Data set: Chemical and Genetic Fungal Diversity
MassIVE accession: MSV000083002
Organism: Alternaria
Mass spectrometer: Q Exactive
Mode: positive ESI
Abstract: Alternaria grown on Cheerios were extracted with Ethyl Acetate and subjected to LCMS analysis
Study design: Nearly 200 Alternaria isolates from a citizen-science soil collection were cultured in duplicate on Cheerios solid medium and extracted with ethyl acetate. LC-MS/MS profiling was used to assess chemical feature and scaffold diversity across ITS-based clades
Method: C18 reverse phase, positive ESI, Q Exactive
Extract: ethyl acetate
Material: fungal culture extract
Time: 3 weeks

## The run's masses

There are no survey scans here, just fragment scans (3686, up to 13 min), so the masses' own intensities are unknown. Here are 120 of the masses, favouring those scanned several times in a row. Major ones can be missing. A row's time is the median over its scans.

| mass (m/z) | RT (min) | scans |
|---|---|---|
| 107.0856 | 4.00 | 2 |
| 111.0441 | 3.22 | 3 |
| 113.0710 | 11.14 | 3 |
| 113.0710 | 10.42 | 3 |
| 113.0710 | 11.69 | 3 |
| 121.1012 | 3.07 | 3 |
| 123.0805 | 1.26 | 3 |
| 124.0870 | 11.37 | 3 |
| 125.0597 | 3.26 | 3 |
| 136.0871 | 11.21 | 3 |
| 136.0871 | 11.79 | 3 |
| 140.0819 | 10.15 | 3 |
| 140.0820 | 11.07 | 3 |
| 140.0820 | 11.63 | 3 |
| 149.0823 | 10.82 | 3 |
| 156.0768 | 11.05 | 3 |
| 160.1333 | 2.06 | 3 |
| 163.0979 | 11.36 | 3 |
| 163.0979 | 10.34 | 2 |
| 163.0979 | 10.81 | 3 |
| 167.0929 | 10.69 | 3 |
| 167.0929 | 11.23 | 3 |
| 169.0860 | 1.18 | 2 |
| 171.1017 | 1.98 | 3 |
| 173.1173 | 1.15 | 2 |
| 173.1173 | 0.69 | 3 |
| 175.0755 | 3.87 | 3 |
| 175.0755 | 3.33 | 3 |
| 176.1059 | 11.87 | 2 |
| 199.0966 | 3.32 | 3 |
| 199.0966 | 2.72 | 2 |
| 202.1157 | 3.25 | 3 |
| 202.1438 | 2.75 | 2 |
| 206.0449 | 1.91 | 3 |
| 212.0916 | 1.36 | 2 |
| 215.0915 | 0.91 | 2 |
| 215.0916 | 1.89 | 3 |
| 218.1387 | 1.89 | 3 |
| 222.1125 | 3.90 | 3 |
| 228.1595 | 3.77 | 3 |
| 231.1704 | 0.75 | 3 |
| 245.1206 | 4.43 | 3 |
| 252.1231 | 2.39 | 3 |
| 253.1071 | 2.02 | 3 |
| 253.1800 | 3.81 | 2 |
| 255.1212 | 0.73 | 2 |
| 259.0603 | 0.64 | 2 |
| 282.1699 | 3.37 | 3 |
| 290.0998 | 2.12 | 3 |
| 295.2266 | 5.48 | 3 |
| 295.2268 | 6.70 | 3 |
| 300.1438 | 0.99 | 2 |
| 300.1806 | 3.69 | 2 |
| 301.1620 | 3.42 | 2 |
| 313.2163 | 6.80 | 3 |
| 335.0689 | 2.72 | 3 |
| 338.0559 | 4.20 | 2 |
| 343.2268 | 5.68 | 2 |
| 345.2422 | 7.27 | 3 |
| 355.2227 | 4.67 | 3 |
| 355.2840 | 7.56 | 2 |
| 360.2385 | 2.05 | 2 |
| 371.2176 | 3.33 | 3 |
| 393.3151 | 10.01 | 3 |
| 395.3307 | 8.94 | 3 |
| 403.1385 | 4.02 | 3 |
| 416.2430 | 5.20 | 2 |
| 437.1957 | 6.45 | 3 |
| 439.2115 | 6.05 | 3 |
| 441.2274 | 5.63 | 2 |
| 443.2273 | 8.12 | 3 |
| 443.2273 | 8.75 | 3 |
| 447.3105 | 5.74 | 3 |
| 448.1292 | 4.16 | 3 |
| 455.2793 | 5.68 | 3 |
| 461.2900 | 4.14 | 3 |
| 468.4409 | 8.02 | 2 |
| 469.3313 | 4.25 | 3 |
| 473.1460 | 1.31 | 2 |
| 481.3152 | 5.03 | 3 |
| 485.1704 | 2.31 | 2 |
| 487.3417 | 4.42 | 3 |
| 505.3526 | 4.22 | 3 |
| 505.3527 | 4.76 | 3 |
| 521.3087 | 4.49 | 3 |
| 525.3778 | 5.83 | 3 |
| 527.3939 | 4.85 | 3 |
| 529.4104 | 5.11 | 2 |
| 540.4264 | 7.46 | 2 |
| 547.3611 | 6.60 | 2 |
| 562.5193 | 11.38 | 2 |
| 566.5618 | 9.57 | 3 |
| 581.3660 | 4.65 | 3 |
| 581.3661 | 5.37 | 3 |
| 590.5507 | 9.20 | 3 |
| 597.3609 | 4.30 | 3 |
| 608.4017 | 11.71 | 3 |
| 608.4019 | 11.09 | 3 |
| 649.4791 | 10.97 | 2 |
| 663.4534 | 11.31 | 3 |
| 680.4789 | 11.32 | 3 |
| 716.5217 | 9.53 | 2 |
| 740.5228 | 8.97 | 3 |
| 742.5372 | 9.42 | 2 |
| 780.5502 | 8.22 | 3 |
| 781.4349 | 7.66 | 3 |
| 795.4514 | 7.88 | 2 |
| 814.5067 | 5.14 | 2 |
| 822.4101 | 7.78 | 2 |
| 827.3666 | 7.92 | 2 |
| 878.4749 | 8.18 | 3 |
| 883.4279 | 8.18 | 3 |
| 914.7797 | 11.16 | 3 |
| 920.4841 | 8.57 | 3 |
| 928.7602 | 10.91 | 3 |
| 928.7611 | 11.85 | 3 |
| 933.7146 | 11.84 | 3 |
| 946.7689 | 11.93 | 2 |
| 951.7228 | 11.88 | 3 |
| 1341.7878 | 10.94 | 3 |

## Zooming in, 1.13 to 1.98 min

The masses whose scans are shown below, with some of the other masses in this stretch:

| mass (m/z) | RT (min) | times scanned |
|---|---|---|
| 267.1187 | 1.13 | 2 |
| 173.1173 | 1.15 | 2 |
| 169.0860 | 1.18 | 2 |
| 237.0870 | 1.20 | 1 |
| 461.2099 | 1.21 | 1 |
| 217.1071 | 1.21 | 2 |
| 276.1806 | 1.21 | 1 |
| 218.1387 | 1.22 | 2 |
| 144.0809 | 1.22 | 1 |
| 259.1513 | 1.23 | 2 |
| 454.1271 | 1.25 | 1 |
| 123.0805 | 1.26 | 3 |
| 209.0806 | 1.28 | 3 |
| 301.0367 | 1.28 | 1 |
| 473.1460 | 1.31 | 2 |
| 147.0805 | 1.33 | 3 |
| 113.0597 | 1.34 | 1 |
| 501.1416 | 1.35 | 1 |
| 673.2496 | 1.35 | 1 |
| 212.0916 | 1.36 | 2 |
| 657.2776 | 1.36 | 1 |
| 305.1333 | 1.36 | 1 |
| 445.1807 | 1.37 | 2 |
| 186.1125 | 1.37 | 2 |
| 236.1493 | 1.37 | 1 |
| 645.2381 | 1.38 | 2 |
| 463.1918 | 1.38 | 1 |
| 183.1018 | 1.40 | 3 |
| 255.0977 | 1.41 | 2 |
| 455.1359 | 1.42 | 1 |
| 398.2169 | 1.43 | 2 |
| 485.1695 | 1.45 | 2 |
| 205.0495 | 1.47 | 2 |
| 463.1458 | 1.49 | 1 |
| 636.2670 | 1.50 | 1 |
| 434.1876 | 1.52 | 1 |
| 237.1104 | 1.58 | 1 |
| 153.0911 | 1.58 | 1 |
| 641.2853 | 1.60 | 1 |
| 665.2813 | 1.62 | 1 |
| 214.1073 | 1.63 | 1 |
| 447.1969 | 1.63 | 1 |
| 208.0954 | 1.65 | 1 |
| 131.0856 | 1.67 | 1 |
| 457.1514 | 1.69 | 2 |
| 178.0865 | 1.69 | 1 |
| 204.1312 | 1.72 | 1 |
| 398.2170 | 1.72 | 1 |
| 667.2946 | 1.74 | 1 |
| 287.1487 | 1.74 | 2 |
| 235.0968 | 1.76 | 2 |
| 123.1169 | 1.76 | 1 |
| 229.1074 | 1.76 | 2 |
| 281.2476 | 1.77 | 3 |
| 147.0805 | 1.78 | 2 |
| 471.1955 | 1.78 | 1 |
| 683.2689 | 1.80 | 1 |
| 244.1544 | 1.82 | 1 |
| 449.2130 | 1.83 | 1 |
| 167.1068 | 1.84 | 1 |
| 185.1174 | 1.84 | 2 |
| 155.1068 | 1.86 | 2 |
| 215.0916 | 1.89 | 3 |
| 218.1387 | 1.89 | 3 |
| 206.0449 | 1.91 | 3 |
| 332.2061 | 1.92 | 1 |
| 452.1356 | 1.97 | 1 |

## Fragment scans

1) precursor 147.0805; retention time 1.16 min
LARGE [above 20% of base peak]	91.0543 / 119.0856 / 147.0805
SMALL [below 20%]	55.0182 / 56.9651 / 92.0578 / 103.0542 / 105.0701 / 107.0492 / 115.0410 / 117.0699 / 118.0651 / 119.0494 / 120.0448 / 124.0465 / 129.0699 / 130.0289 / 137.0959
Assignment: Ion formula C10H11O+; adduct and structure open.
Annotated peaks: 55.0182 = C3H3O+ loss of C7H8 | 91.0543 = C7H7+ loss of C3H4O | 103.0542 = C8H7+ loss of C2H4O | 105.0701 = C8H9+ loss of C2H2O | 107.0492 = C7H7O+ loss of C3H4 | 117.0699 = C9H9+ loss of CH2O | 119.0494 = C8H7O+ loss of C2H4 | 119.0856 = C9H11+ loss of CO | 129.0699 = C10H9+ loss of H2O | 147.0805 = C10H11O+ precursor

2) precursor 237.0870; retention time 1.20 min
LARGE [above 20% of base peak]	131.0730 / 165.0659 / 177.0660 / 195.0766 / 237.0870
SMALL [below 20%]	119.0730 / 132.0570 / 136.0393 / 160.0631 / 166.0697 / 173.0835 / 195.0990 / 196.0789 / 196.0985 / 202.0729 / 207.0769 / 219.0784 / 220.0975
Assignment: Ion formula probably C11H13N2O4+.
Annotated peaks: 131.0730 = C9H9N+• | 165.0659 = C8H9N2O2+ loss of C3H4O2 | 177.0660 = C9H9N2O2+ loss of C2H4O2 | 195.0766 = C9H11N2O3+ loss of C2H2O | 207.0769 = C10H11N2O3+ loss of CH2O | 237.0870 = C11H13N2O4+ precursor

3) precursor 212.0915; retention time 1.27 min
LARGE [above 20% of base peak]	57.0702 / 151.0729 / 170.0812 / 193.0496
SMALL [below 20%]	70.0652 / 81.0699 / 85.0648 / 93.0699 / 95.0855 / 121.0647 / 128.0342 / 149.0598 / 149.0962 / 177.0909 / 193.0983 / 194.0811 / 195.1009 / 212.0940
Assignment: Ion formula C10H14NO4+; adduct and structure open.
Annotated peaks: 57.0702 = C4H9+ | 70.0652 = C4H8N+ | 81.0699 = C6H9+ | 85.0648 = C5H9O+ | 93.0699 = C7H9+ | 95.0855 = C7H11+ | 121.0647 = C8H9O+ loss of C2H5NO3 | 128.0342 = C5H6NO3+ loss of C5H8O | 149.0598 = C9H9O2+ loss of CH5NO2 | 170.0812 = C8H12NO3+ loss of C2H2O | 194.0811 = C10H12NO3+ loss of H2O | 212.0940 = C10H14NO4+ precursor

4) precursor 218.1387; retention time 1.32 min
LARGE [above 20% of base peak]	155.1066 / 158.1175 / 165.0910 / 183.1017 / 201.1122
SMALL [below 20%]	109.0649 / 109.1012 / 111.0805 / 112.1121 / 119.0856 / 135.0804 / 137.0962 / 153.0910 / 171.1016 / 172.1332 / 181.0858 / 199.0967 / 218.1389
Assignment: Ion formula C10H20NO4+; adduct and structure open.
Annotated peaks: 109.0649 = C7H9O+ | 109.1012 = C8H13+ | 111.0805 = C7H11O+ | 112.1121 = C7H14N+ | 119.0856 = C9H11+ | 135.0804 = C9H11O+ | 137.0962 = C9H13O+ | 153.0910 = C9H13O2+ | 155.1066 = C9H15O2+ loss of CH5NO2 | 158.1175 = C8H16NO2+ loss of C2H4O2 | 165.0910 = C10H13O2+ loss of 2 H2O + NH3 | 171.1016 = C9H15O3+ loss of CH5NO | 172.1332 = C9H18NO2+ loss of CH2O2 | 183.1017 = C10H15O3+ loss of H2O + NH3 | 201.1122 = C10H17O4+ loss of NH3 | 218.1389 = C10H20NO4+ precursor

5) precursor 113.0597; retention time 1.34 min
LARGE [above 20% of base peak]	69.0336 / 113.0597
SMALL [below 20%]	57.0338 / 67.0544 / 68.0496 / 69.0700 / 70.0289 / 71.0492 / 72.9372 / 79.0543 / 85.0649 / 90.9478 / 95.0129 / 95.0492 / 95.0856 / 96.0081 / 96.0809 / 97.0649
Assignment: Ion formula C6H9O2+; adduct and structure open. May be an in-source fragment.
Annotated peaks: 57.0338 = C3H5O+ loss of C3H4O | 67.0544 = C5H7+ loss of CH2O2 | 69.0336 = C4H5O+ loss of C2H4O | 69.0700 = C5H9+ loss of CO2 | 71.0492 = C4H7O+ loss of C2H2O | 85.0649 = C5H9O+ loss of CO | 95.0492 = C6H7O+ loss of H2O | 113.0597 = C6H9O2+ precursor

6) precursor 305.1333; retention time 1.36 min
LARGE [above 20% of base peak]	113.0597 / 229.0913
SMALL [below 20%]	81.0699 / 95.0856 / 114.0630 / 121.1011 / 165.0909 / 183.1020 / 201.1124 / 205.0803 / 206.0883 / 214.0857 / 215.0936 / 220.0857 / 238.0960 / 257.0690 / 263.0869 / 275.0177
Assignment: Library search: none. Formula: undetermined. Neutral losses: C3H6 to 263.0869. Small ions: 113.0597 C6H9O2+, 95.0856 C7H11+, 81.0699 C6H9+.

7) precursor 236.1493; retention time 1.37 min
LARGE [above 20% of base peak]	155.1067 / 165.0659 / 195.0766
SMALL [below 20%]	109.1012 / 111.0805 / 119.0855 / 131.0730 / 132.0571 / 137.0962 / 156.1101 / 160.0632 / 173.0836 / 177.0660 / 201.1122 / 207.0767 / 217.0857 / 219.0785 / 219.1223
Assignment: Likely formula C10H18O5 ([M+NH4]+, ion C10H22NO5+).
Ranked candidates for C10H18O5 [M+NH4]+: 2-Hydroxydecanedioic acid, O=C(O)CCCCCCCC(O)C(=O)O 0.15 | other 0.85
Annotated peaks: 109.1012 = C8H13+ | 111.0805 = C7H11O+ | 137.0962 = C9H13O+ | 155.1067 = C9H15O2+ | 201.1122 = C10H17O4+ loss of H2O + NH3

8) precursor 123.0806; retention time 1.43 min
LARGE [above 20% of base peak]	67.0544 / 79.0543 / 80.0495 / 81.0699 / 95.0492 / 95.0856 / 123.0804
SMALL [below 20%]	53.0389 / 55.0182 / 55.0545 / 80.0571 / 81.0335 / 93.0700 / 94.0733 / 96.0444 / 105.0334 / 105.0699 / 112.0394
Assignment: Ion formula C8H11O+; adduct and structure open.
Annotated peaks: 53.0389 = C4H5+ loss of C4H6O | 55.0545 = C4H7+ loss of C4H4O | 67.0544 = C5H7+ loss of C3H4O | 79.0543 = C6H7+ loss of C2H4O | 81.0699 = C6H9+ loss of C2H2O | 93.0700 = C7H9+ loss of CH2O | 95.0492 = C6H7O+ loss of C2H4 | 95.0856 = C7H11+ loss of CO | 105.0699 = C8H9+ loss of H2O | 123.0804 = C8H11O+ precursor

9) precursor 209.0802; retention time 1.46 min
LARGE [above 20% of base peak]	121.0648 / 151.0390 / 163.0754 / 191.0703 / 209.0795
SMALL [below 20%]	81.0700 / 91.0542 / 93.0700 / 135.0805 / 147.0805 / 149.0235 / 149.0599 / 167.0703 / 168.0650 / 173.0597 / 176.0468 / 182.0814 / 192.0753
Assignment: Ion formula C11H13O4+; adduct and structure open.
Annotated peaks: 81.0700 = C6H9+ | 91.0542 = C7H7+ | 93.0700 = C7H9+ | 121.0648 = C8H9O+ loss of C3H4O3 | 135.0805 = C9H11O+ loss of C2H2O3 | 147.0805 = C10H11O+ loss of CH2O3 | 149.0235 = C8H5O3+ loss of C3H8O | 149.0599 = C9H9O2+ loss of C2H4O2 | 151.0390 = C8H7O3+ loss of C3H6O | 163.0754 = C10H11O2+ loss of CH2O2 | 167.0703 = C9H11O3+ loss of C2H2O | 173.0597 = C11H9O2+ loss of 2 H2O | 176.0468 = C10H8O3+• | 191.0703 = C11H11O3+ loss of H2O | 209.0795 = C11H13O4+ precursor

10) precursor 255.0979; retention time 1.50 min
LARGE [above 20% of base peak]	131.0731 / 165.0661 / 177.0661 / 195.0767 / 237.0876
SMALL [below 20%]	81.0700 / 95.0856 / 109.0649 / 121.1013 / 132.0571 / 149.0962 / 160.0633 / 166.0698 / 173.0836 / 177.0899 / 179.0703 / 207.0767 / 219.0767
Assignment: Ion formula C11H15N2O5+; adduct and structure open. Likely class: Benzene and substituted derivatives.
Annotated peaks: 81.0700 = C6H9+ | 95.0856 = C7H11+ | 109.0649 = C7H9O+ | 131.0731 = C9H9N+• | 149.0962 = C10H13O+ | 165.0661 = C8H9N2O2+ loss of C3H6O3 | 177.0661 = C9H9N2O2+ loss of C2H6O3 | 195.0767 = C9H11N2O3+ loss of C2H4O2 | 207.0767 = C10H11N2O3+ loss of CH4O2 | 219.0767 = C11H11N2O3+ loss of 2 H2O | 237.0876 = C11H13N2O4+ loss of H2O

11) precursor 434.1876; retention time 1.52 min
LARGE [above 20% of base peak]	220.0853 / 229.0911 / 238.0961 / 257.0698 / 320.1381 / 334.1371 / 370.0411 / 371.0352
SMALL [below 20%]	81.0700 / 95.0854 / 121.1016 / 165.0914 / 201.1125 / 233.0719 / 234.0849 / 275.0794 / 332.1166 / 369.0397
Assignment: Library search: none. Formula: undetermined. Small ions: 165.0914 C10H13O2+, 95.0854 C7H11+, 81.0700 C6H9+.

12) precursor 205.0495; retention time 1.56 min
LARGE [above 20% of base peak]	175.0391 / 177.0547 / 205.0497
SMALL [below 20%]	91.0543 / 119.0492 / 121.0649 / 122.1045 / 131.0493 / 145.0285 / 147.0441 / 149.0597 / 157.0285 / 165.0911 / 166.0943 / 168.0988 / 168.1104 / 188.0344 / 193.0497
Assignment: Ion formula C11H9O4+; adduct and structure open.
Annotated peaks: 91.0543 = C7H7+ | 119.0492 = C8H7O+ loss of C3H2O3 | 121.0649 = C8H9O+ loss of C3O3 | 131.0493 = C9H7O+ loss of C2H2O3 | 145.0285 = C9H5O2+ loss of C2H4O2 | 147.0441 = C9H7O2+ loss of C2H2O2 | 149.0597 = C9H9O2+ loss of C2O2 | 175.0391 = C10H7O3+ loss of CH2O | 177.0547 = C10H9O3+ loss of CO | 205.0497 = C11H9O4+ precursor

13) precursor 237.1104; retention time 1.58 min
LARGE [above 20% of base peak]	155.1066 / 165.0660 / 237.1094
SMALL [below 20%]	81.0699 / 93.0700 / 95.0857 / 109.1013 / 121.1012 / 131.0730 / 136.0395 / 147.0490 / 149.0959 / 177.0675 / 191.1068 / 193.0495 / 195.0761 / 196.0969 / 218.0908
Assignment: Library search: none. Formula: undetermined. Small ions: 155.1066 C9H15O2+, 149.0959 C10H13O+, 109.1013 C8H13+, 95.0857 C7H11+, 93.0700 C7H9+, 81.0699 C6H9+.

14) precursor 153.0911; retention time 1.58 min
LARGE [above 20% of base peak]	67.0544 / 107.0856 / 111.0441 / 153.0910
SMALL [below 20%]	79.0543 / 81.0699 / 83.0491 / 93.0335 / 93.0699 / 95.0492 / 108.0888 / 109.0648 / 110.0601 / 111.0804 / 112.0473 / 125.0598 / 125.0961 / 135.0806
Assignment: Ion formula C9H13O2+; adduct and structure open.
Annotated peaks: 67.0544 = C5H7+ loss of C4H6O2 | 79.0543 = C6H7+ loss of C3H6O2 | 81.0699 = C6H9+ loss of C3H4O2 | 83.0491 = C5H7O+ loss of C4H6O | 93.0335 = C6H5O+ loss of C3H8O | 93.0699 = C7H9+ loss of C2H4O2 | 107.0856 = C8H11+ loss of CH2O2 | 109.0648 = C7H9O+ loss of C2H4O | 111.0441 = C6H7O2+ loss of C3H6 | 111.0804 = C7H11O+ loss of C2H2O | 125.0961 = C8H13O+ loss of CO | 135.0806 = C9H11O+ loss of H2O | 153.0910 = C9H13O2+ precursor

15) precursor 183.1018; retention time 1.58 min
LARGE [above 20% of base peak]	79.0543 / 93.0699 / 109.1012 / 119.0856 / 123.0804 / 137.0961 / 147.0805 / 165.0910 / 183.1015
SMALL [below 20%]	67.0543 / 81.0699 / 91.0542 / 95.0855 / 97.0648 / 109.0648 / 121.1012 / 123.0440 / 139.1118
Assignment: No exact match. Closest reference: Dihydroactinidiolide, CC1(C)CCCC2(C)OC(=O)C=C12 ([M+H]+ 181.1223), shifted by +1.9793 (+O -CH2). Ion C10H15O3+, neutral C10H14O3. The formula is firmer than the structure.
Annotated peaks: 67.0543 = C5H7+ | 79.0543 = C6H7+ | 81.0699 = C6H9+ | 91.0542 = C7H7+ loss of C3H8O3 | 93.0699 = C7H9+ loss of C3H6O3 | 95.0855 = C7H11+ loss of C3H4O3 | 97.0648 = C6H9O+ loss of C4H6O2 | 109.0648 = C7H9O+ loss of C3H6O2 | 109.1012 = C8H13+ loss of C2H2O3 | 119.0856 = C9H11+ loss of CH2O2 + H2O | 123.0440 = C7H7O2+ loss of C3H8O | 123.0804 = C8H11O+ loss of C2H4O2 | 137.0961 = C9H13O+ loss of CH2O2 | 139.1118 = C9H15O+ loss of CO2 | 147.0805 = C10H11O+ loss of 2 H2O | 165.0910 = C10H13O2+ loss of H2O | 183.1015 = C10H15O3+ precursor

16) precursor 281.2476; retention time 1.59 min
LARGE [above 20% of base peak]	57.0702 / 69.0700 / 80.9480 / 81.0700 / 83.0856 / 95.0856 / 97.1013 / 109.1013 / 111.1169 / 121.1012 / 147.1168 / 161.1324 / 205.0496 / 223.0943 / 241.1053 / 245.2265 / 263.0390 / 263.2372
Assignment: Ion formula C18H33O2+; adduct and structure open. Likely class: Fatty Acyls.
Annotated peaks: 57.0702 = C4H9+ | 69.0700 = C5H9+ | 81.0700 = C6H9+ | 83.0856 = C6H11+ | 95.0856 = C7H11+ | 97.1013 = C7H13+ | 109.1013 = C8H13+ | 111.1169 = C8H15+ | 147.1168 = C11H15+ | 245.2265 = C18H29+ loss of 2 H2O | 263.2372 = C18H31O+ loss of H2O

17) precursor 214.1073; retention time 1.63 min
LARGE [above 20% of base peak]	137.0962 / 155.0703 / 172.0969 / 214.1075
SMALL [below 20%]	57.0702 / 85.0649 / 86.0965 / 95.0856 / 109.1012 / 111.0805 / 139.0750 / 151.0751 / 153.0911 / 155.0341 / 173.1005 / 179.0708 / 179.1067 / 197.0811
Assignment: Ion formula C10H16NO4+; adduct and structure open.
Annotated peaks: 57.0702 = C4H9+ | 85.0649 = C5H9O+ | 86.0965 = C5H12N+ | 95.0856 = C7H11+ | 111.0805 = C7H11O+ | 137.0962 = C9H13O+ loss of CH3NO3 | 139.0750 = C8H11O2+ loss of C2H5NO2 | 151.0751 = C9H11O2+ loss of CH5NO2 | 153.0911 = C9H13O2+ loss of CH3NO2 | 155.0341 = C7H7O4+ loss of C3H9N | 155.0703 = C8H11O3+ loss of C2H5NO | 172.0969 = C8H14NO3+ loss of C2H2O | 179.0708 = C10H11O3+ loss of H2O + NH3 | 197.0811 = C10H13O4+ loss of NH3 | 214.1075 = C10H16NO4+ precursor

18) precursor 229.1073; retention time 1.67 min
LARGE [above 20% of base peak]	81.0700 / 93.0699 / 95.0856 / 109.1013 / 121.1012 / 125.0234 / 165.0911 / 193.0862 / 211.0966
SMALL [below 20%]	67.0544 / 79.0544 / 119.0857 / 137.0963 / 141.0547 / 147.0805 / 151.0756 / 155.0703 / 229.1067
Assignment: Likely formula C11H16O5 ([M+H]+, ion C11H17O5+).
Annotated peaks: 67.0544 = C5H7+ | 79.0544 = C6H7+ | 81.0700 = C6H9+ | 93.0699 = C7H9+ | 95.0856 = C7H11+ | 109.1013 = C8H13+ | 119.0857 = C9H11+ | 125.0234 = C6H5O3+ | 137.0963 = C9H13O+ loss of C2H4O4 | 141.0547 = C7H9O3+ loss of C4H8O2 | 147.0805 = C10H11O+ | 151.0756 = C9H11O2+ loss of C2H6O3 | 155.0703 = C8H11O3+ loss of C3H6O2 | 165.0911 = C10H13O2+ loss of CH2O2 + H2O | 193.0862 = C11H13O3+ loss of 2 H2O | 211.0966 = C11H15O4+ loss of H2O | 229.1067 = C11H17O5+ precursor

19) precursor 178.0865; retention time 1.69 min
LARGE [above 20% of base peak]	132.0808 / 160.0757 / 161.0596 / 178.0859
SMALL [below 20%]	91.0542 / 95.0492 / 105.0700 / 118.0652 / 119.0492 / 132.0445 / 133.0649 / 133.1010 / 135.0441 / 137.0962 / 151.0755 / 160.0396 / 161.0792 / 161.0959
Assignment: Ion formula C10H12NO2+; adduct and structure open.
Ranked candidates for C10H11NO2 [M+H]+: 5-Hydroxytryptophol, OCCc1c[nH]c2ccc(O)cc12 0.11 | 2-(1H-indol-3-yl)ethane-1,1-diol, OC(O)Cc1c[nH]c2ccccc12 0.04 | other 0.85
Annotated peaks: 91.0542 = C7H7+ loss of C3H5NO2 | 95.0492 = C6H7O+ loss of C4H5NO | 105.0700 = C8H9+ loss of C2H3NO2 | 118.0652 = C8H8N+ loss of C2H4O2 | 119.0492 = C8H7O+ loss of C2H5NO | 132.0445 = C8H6NO+ loss of C2H6O | 132.0808 = C9H10N+ loss of CH2O2 | 133.0649 = C9H9O+ loss of CH3NO | 135.0441 = C8H7O2+ loss of C2H5N | 151.0755 = C9H11O2+ loss of HCN | 160.0757 = C10H10NO+ loss of H2O | 161.0596 = C10H9O2+ loss of NH3 | 178.0859 = C10H12NO2+ precursor

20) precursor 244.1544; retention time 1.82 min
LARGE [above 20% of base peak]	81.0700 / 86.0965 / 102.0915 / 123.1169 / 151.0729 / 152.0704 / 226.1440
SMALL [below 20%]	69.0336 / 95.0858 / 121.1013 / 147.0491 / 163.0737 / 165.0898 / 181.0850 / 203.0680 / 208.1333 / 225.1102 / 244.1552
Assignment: Ion formula C12H22NO4+; adduct and structure open.
Annotated peaks: 69.0336 = C4H5O+ | 81.0700 = C6H9+ | 95.0858 = C7H11+ | 123.1169 = C9H15+ | 181.0850 = C10H13O3+ | 208.1333 = C12H18NO2+ loss of 2 H2O | 226.1440 = C12H20NO3+ loss of H2O | 244.1552 = C12H22NO4+ precursor

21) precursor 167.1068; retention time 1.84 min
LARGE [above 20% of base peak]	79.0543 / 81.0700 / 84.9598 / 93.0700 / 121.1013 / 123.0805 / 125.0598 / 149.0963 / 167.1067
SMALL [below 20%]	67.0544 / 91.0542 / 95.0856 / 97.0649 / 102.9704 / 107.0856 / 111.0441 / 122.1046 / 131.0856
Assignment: Ion formula C10H15O2+; adduct and structure open.
Annotated peaks: 67.0544 = C5H7+ | 79.0543 = C6H7+ loss of C4H8O2 | 81.0700 = C6H9+ loss of C4H6O2 | 91.0542 = C7H7+ loss of C3H8O2 | 93.0700 = C7H9+ loss of C3H6O2 | 95.0856 = C7H11+ loss of C3H4O2 | 97.0649 = C6H9O+ loss of C4H6O | 107.0856 = C8H11+ loss of C2H4O2 | 111.0441 = C6H7O2+ loss of C4H8 | 123.0805 = C8H11O+ loss of C2H4O | 125.0598 = C7H9O2+ loss of C3H6 | 131.0856 = C10H11+ loss of 2 H2O | 149.0963 = C10H13O+ loss of H2O | 167.1067 = C10H15O2+ precursor

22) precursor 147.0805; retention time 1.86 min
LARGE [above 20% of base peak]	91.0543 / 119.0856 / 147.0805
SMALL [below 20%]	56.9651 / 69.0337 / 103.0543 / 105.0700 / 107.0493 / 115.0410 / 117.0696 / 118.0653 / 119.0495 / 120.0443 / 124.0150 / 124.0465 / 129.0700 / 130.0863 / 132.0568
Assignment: Ion formula C10H11O+; adduct and structure open.
Annotated peaks: 69.0337 = C4H5O+ loss of C6H6 | 91.0543 = C7H7+ loss of C3H4O | 103.0543 = C8H7+ loss of C2H4O | 105.0700 = C8H9+ loss of C2H2O | 107.0493 = C7H7O+ loss of C3H4 | 117.0696 = C9H9+ loss of CH2O | 119.0495 = C8H7O+ loss of C2H4 | 119.0856 = C9H11+ loss of CO | 129.0700 = C10H9+ loss of H2O | 147.0805 = C10H11O+ precursor

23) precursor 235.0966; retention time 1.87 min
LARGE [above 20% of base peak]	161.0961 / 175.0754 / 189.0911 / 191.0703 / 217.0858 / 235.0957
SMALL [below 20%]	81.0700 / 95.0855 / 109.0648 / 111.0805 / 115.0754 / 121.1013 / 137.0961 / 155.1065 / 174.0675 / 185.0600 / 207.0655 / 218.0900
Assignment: Ion formula C13H15O4+; adduct and structure open.
Annotated peaks: 81.0700 = C6H9+ | 95.0855 = C7H11+ | 109.0648 = C7H9O+ | 111.0805 = C7H11O+ | 115.0754 = C6H11O2+ | 137.0961 = C9H13O+ loss of C4H2O3 | 161.0961 = C11H13O+ loss of C2H2O3 | 175.0754 = C11H11O2+ loss of C2H4O2 | 185.0600 = C12H9O2+ | 189.0911 = C12H13O2+ loss of CH2O2 | 191.0703 = C11H11O3+ loss of C2H4O | 207.0655 = C11H11O4+ loss of C2H4 | 217.0858 = C13H13O3+ loss of H2O | 235.0957 = C13H15O4+ precursor

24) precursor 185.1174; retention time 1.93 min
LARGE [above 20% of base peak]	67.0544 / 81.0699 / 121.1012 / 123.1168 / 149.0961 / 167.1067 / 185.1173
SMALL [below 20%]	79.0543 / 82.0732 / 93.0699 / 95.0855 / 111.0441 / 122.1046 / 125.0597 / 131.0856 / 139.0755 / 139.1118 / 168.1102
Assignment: Ion formula C10H17O3+; adduct and structure open.
Annotated peaks: 67.0544 = C5H7+ | 79.0543 = C6H7+ | 81.0699 = C6H9+ | 93.0699 = C7H9+ loss of C3H8O3 | 95.0855 = C7H11+ loss of C3H6O3 | 111.0441 = C6H7O2+ loss of C4H10O | 123.1168 = C9H15+ loss of CH2O3 | 125.0597 = C7H9O2+ loss of C3H8O | 131.0856 = C10H11+ loss of 3 H2O | 139.0755 = C8H11O2+ loss of C2H6O | 139.1118 = C9H15O+ loss of CH2O2 | 149.0961 = C10H13O+ loss of 2 H2O | 167.1067 = C10H15O2+ loss of H2O | 185.1173 = C10H17O3+ precursor

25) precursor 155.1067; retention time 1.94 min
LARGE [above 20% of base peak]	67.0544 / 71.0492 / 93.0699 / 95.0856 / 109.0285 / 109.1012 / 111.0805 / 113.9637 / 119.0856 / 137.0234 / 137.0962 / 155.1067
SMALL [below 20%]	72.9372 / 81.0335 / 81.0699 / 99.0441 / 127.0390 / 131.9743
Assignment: Ion formula C9H15O2+; adduct and structure open.
Annotated peaks: 67.0544 = C5H7+ loss of C4H8O2 | 71.0492 = C4H7O+ loss of C5H8O | 81.0335 = C5H5O+ loss of C4H10O | 81.0699 = C6H9+ loss of C3H6O2 | 93.0699 = C7H9+ loss of C2H6O2 | 95.0856 = C7H11+ loss of C2H4O2 | 99.0441 = C5H7O2+ loss of C4H8 | 109.1012 = C8H13+ loss of CH2O2 | 111.0805 = C7H11O+ loss of C2H4O | 119.0856 = C9H11+ loss of 2 H2O | 137.0962 = C9H13O+ loss of H2O | 155.1067 = C9H15O2+ precursor

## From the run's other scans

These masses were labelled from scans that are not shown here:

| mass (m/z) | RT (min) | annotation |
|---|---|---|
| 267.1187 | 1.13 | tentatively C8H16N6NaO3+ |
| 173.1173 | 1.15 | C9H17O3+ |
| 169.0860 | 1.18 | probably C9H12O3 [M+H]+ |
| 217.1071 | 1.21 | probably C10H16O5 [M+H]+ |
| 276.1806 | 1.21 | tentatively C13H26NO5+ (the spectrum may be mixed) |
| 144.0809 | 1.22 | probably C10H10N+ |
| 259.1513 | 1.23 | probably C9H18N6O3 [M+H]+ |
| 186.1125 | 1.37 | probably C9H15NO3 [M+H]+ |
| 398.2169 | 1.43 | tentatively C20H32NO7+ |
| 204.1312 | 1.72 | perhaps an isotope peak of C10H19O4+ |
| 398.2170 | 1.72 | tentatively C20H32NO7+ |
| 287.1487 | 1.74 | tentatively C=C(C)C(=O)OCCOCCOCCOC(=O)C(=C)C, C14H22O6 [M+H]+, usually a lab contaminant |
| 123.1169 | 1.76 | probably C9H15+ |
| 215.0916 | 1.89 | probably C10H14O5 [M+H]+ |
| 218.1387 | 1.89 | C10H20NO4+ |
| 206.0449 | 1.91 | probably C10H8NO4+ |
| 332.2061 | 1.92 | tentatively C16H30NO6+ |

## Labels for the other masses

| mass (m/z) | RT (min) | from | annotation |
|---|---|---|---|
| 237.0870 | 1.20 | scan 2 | tentatively C11H13N2O4+ |
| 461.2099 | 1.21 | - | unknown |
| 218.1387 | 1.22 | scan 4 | C10H20NO4+ |
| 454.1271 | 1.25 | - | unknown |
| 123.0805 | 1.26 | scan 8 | C8H11O+ |
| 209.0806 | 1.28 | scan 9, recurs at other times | C11H13O4+ (perhaps background, or a peak's tail) |
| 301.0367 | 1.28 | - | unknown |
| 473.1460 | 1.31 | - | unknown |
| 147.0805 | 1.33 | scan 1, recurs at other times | C10H11O+ (perhaps background, or a peak's tail) |
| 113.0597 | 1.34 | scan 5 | C6H9O2+ |
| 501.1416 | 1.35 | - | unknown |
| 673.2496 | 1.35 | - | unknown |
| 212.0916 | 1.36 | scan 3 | C10H14NO4+ |
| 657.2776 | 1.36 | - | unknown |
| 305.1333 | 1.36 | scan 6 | unknown |
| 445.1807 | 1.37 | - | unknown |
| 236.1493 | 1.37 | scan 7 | probably C10H18O5 [M+NH4]+ |
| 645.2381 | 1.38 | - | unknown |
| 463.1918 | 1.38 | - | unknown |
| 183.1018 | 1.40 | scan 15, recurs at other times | probably C10H14O3 [M+H]+ (perhaps background, or a peak's tail) |
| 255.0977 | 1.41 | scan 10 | C11H15N2O5+ |
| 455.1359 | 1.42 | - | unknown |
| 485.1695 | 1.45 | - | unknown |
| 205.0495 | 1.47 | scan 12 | C11H9O4+ |
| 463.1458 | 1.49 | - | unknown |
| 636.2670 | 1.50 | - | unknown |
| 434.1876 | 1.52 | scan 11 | unknown |
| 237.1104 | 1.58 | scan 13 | unknown |
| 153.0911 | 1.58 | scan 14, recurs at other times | C9H13O2+ (perhaps background, or a peak's tail) |
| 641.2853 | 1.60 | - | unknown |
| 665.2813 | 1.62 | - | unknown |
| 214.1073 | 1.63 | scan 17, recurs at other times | C10H16NO4+ (perhaps background, or a peak's tail) |
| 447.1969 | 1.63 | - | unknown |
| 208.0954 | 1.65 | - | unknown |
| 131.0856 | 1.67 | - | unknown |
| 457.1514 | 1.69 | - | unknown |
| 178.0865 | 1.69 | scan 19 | C10H12NO2+ |
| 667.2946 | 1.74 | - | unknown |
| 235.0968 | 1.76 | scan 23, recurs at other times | C13H15O4+ (perhaps background, or a peak's tail) |
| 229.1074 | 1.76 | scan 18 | probably C11H16O5 [M+H]+ |
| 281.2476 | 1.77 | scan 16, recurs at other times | C18H33O2+ (perhaps background, or a peak's tail) |
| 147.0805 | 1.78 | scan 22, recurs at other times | C10H11O+ (perhaps background, or a peak's tail) |
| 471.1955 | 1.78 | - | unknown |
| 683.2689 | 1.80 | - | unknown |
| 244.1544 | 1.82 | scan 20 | C12H22NO4+ |
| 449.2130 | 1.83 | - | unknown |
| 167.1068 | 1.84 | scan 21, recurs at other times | C10H15O2+ (perhaps background, or a peak's tail) |
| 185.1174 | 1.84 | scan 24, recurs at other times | C10H17O3+ (perhaps background, or a peak's tail) |
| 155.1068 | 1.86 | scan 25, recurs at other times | C9H15O2+ (perhaps background, or a peak's tail) |
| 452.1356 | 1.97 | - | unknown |